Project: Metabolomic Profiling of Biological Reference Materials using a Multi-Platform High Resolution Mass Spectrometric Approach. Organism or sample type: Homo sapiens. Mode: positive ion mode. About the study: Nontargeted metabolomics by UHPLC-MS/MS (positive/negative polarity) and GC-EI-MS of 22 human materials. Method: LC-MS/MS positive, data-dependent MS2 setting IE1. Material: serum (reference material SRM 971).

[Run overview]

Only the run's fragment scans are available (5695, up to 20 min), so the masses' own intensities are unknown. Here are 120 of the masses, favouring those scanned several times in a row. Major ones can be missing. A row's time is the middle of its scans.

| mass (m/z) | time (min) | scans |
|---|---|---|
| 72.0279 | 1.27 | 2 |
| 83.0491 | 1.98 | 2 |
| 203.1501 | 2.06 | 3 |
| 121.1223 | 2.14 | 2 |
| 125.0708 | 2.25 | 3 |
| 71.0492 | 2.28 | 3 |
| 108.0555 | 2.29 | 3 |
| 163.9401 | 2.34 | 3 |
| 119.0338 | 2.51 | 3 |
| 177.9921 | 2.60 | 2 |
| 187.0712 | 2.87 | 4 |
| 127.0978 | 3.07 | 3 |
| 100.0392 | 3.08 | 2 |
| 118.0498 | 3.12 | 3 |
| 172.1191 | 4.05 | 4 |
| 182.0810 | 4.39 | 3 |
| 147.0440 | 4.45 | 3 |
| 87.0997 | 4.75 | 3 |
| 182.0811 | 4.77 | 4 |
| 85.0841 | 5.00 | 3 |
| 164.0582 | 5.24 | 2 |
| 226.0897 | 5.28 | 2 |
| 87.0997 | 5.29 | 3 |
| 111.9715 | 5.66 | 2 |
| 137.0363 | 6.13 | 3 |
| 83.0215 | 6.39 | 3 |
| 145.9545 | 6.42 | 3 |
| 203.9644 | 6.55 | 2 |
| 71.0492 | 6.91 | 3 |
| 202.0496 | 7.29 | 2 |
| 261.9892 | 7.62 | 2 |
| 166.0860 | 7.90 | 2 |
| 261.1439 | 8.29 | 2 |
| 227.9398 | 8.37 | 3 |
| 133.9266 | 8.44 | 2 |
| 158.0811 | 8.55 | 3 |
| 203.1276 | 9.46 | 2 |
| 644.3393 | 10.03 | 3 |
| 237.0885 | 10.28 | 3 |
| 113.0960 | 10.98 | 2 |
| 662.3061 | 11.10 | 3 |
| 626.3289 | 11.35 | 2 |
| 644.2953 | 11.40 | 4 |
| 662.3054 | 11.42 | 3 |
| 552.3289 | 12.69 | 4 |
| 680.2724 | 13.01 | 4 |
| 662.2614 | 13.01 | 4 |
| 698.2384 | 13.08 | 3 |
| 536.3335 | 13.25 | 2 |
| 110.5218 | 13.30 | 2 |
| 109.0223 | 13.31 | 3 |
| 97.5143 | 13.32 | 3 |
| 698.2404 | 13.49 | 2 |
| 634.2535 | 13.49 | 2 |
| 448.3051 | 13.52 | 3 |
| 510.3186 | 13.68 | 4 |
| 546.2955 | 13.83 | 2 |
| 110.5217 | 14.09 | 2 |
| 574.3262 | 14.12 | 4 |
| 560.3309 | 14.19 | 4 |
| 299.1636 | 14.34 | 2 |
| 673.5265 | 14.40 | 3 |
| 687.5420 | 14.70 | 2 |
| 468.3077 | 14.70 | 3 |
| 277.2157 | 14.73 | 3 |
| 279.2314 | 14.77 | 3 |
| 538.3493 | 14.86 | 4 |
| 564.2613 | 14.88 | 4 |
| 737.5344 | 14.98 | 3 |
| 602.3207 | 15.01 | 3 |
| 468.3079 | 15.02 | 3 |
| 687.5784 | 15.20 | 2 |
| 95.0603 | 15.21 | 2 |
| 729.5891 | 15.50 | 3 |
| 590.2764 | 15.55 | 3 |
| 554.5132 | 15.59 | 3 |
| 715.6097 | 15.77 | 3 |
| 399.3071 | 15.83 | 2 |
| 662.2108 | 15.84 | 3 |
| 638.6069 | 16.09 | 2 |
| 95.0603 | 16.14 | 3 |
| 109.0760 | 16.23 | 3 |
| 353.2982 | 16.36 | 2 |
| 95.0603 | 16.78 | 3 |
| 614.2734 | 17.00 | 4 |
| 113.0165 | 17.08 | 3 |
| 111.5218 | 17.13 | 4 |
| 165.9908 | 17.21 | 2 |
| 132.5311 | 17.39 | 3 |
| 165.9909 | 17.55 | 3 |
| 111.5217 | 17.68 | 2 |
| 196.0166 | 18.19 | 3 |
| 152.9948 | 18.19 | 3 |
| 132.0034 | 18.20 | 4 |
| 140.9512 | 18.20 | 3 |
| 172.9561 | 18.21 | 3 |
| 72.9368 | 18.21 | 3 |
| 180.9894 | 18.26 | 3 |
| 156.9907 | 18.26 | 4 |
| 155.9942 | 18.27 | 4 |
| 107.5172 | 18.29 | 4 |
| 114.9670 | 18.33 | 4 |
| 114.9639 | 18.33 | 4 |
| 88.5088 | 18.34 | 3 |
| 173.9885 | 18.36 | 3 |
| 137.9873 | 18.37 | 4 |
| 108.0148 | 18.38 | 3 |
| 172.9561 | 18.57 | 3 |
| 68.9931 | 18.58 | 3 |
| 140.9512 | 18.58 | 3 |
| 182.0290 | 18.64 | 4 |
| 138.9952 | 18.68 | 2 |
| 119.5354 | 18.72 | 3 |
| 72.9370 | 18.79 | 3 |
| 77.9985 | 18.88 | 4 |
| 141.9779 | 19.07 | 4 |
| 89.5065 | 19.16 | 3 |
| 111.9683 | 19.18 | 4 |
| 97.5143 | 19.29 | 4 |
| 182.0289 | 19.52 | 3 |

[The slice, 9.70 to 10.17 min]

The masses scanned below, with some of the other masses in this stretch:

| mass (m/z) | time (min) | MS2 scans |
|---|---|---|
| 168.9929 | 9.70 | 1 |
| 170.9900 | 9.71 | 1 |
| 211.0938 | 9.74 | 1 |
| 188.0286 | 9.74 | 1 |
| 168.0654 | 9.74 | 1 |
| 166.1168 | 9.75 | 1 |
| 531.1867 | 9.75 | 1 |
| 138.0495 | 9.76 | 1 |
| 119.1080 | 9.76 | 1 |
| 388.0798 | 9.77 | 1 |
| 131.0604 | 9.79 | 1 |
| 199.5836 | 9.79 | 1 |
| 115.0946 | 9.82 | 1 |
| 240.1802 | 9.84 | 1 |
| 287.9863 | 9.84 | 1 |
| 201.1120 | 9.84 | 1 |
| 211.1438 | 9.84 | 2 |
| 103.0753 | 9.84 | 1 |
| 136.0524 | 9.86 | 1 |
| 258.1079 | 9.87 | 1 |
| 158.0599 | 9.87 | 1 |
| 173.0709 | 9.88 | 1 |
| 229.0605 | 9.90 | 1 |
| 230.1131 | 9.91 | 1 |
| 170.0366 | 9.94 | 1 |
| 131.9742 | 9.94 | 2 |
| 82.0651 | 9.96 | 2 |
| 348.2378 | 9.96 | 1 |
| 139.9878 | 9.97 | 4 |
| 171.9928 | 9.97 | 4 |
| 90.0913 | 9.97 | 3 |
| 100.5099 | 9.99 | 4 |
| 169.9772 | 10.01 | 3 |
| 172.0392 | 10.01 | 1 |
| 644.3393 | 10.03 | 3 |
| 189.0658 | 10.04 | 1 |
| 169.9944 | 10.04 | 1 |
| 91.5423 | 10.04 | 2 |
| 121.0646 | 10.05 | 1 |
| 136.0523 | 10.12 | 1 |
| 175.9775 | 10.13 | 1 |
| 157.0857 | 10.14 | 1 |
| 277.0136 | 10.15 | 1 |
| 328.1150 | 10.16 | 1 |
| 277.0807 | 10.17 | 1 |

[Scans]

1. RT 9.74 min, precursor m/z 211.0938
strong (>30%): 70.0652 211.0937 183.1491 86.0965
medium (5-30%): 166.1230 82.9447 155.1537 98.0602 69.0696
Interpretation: Low-mass fragments fit 70.0652 C4H8N+, 69.0696 C5H9+.

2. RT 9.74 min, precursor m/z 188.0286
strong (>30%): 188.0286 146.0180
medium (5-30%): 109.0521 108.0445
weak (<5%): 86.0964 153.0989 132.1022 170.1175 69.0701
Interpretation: Neutral losses: C2H2O to 146.0180.

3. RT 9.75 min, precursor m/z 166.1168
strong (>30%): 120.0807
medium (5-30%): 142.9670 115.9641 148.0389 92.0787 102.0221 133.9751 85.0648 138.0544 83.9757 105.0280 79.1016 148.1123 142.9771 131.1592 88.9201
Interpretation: Unknown.

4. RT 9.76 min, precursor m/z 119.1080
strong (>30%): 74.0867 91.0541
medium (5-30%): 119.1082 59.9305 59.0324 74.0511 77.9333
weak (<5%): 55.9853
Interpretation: Neutral losses: CH3NO to 74.0867.

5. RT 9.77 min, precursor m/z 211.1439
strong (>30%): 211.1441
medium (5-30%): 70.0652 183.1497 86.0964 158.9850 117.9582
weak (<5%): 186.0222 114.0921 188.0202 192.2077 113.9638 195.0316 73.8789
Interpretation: Tentatively Cyclo(proline-leucine), CC(C)CC1NC(=O)C2CCCN2C1=O or a related isomer (C11H18N2O2, [M+H]+). Class: Carboxylic acids and derivatives.
Possible structures for C11H18N2O2 [M+H]+ (probability):
- Cyclo(proline-leucine), CC(C)CC1NC(=O)C2CCCN2C1=O, p=0.39
- something else, p=0.61
Assigned peaks:
- 211.1441: precursor
- 183.1497: C10H19N2O+ loss of CO
- 114.0921: C6H12NO+ loss of C5H7NO
- 86.0964: C5H12N+
- 70.0652: C4H8N+

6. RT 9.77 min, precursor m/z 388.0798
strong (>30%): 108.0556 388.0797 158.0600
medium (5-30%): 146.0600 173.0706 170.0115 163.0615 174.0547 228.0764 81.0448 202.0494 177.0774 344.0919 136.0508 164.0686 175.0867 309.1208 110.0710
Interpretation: Low-mass fragments fit 110.0710 C5H8N3+, 108.0556 C5H6N3+, 81.0448 C4H5N2+.

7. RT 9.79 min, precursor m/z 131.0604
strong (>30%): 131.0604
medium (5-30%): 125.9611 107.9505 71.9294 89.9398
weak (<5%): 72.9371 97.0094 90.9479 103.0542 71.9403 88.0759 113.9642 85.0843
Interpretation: Low-mass fragments fit 103.0542 C8H7+.

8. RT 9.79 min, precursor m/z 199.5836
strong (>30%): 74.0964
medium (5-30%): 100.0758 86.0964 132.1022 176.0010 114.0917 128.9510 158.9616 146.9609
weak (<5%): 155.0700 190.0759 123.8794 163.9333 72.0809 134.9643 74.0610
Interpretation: Not annotated.

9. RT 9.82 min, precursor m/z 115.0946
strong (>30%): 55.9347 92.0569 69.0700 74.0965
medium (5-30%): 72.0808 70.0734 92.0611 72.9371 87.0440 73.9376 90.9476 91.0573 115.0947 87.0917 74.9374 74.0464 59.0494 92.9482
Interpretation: The ion is C6H12NO+. What was isolated is the M+1 isotope of that ion.

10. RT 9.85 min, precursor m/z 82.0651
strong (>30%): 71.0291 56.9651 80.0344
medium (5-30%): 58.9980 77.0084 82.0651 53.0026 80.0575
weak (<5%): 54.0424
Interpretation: The ion is C5H8N+. This ion alone may not settle the call. Some main peaks are unassigned, so the spectrum may be mixed.

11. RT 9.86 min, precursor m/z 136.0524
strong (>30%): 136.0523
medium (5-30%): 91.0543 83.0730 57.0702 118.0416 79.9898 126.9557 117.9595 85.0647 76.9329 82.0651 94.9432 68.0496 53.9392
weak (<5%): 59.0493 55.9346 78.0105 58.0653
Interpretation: Neutral losses: H2O to 118.0416, C4H8 to 79.9898. Low-mass fragments fit 91.0543 C7H7+, 85.0647 C5H9O+, 68.0496 C4H6N+, 59.0493 C3H7O+, 58.0653 C3H8N+, 57.0702 C4H9+.

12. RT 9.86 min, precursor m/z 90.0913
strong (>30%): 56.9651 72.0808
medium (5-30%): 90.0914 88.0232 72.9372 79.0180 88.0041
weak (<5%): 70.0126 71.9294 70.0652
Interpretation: The ion is C4H12NO+. This ion alone may not settle the call. Some main peaks are unassigned, so the spectrum may be mixed.

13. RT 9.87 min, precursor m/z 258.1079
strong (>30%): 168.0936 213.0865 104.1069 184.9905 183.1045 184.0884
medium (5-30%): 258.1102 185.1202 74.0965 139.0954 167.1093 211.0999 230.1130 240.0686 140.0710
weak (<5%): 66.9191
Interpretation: Neutral losses: CH3NO to 213.0865. Low-mass fragments fit 140.0710 C7H10NO2+, 104.1069 C5H14NO+, 74.0965 C4H12N+.

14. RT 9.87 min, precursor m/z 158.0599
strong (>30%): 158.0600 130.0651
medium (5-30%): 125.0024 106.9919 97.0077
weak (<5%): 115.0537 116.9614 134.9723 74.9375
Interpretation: The ion is C10H8NO+.

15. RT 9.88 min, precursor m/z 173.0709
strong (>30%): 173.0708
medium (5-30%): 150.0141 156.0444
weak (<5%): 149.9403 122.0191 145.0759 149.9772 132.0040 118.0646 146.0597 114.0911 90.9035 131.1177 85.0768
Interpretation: Ion formula probably C10H9N2O+.

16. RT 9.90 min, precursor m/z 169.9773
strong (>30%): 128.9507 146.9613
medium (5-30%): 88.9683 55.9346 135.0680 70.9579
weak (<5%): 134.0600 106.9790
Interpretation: Likely inorganic or metal-containing ion.

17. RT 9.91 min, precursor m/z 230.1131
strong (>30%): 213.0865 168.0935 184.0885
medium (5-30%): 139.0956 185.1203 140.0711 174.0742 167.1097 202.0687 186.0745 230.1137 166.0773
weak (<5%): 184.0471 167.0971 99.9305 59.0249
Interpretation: Neutral losses: NH3 to 213.0865. Low-mass fragments fit 140.0711 C7H10NO2+.

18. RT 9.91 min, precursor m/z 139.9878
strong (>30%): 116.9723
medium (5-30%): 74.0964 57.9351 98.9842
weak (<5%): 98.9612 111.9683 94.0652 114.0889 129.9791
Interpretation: Likely inorganic or metal-containing ion.

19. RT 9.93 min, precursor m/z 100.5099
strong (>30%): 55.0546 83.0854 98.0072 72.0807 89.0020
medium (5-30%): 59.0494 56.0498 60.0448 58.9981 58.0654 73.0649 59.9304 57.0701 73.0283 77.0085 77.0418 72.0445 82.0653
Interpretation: No annotation.

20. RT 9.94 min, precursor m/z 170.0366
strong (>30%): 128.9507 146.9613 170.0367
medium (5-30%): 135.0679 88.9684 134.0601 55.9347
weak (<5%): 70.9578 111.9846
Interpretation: Likely inorganic or metal-containing ion.

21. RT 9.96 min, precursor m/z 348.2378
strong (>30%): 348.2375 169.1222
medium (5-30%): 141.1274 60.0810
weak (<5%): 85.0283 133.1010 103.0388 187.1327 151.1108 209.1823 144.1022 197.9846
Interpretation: Ion formula probably C17H34NO6+.
Assigned peaks:
- 348.2375: precursor
- 187.1327: C10H19O3+
- 169.1222: C10H17O2+
- 151.1108: C10H15O+
- 141.1274: C9H17O+
- 133.1010: C10H13+
- 103.0388: C4H7O3+
- 85.0283: C4H5O2+
- 60.0810: C3H10N+

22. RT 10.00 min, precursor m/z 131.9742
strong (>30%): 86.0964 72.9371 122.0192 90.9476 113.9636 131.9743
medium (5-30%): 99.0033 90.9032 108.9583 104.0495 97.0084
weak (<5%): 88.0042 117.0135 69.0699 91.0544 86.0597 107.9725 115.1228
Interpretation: Likely iron adduct ion: FeC2H6NO2+.

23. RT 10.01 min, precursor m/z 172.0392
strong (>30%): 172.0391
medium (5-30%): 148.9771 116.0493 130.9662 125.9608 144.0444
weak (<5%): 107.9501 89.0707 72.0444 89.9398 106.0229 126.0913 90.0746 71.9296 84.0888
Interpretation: The ion is C10H6NO2+. This ion alone may not settle the call.

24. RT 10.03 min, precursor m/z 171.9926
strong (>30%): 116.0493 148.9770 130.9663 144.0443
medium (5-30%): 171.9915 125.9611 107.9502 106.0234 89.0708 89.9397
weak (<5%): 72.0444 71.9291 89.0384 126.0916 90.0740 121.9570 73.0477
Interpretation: Likely inorganic or metal-containing ion. A better scan would help confirm this.

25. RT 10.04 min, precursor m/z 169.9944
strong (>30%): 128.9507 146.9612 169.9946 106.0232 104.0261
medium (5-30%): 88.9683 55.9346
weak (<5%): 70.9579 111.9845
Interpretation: Likely inorganic or metal-containing ion.

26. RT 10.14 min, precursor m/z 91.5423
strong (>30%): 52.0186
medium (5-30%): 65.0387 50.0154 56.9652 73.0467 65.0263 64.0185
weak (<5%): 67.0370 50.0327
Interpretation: Unknown.

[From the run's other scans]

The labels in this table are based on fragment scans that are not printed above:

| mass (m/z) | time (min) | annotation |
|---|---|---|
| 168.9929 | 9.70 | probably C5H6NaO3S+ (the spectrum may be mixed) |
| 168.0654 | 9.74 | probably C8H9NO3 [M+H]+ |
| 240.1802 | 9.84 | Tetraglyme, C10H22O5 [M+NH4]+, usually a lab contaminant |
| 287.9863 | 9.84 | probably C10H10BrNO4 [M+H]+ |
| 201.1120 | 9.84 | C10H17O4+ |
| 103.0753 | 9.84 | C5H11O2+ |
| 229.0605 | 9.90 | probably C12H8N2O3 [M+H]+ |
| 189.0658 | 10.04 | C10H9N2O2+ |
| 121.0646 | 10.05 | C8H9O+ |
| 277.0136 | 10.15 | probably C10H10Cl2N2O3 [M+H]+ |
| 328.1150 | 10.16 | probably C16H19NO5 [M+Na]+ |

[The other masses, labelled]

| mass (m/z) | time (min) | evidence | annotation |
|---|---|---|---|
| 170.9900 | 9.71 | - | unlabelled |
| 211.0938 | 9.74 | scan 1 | unlabelled |
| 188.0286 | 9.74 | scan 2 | unlabelled |
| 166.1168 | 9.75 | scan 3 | unlabelled |
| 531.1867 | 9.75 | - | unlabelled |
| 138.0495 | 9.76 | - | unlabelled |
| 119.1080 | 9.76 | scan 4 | unlabelled |
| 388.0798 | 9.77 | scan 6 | unlabelled |
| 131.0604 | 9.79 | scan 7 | unlabelled |
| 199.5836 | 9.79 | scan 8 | unlabelled |
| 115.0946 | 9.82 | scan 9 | perhaps an isotope peak of C6H12NO+ |
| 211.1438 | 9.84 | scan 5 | tentatively Cyclo(proline-leucine) or an isomer, C11H18N2O2 [M+H]+ |
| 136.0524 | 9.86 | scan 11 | unlabelled |
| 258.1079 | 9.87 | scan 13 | unlabelled |
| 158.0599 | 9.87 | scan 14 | probably C10H8NO+ |
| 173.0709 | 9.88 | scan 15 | tentatively C10H9N2O+ |
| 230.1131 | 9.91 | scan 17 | unlabelled |
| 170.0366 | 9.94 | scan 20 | probably an inorganic or metal-containing ion |
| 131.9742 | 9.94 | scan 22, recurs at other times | probably an iron adduct ion (perhaps background, or a peak's tail) |
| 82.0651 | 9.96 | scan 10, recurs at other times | probably C5H8N+ (the spectrum may be mixed) (perhaps background, or a peak's tail) |
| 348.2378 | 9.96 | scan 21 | tentatively C17H34NO6+ |
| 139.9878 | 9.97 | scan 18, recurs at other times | probably an inorganic or metal-containing ion (perhaps background, or a peak's tail) |
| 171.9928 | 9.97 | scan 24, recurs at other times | probably an inorganic or metal-containing ion (perhaps background, or a peak's tail) |
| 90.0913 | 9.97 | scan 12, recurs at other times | probably C4H12NO+ (the spectrum may be mixed) (perhaps background, or a peak's tail) |
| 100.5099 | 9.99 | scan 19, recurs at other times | unlabelled (perhaps background, or a peak's tail) |
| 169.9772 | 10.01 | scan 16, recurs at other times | probably an inorganic or metal-containing ion (perhaps background, or a peak's tail) |
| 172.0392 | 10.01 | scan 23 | probably C10H6NO2+ |
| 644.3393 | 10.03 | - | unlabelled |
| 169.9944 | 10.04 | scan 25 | probably an inorganic or metal-containing ion |
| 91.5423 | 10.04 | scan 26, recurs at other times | unlabelled (perhaps background, or a peak's tail) |
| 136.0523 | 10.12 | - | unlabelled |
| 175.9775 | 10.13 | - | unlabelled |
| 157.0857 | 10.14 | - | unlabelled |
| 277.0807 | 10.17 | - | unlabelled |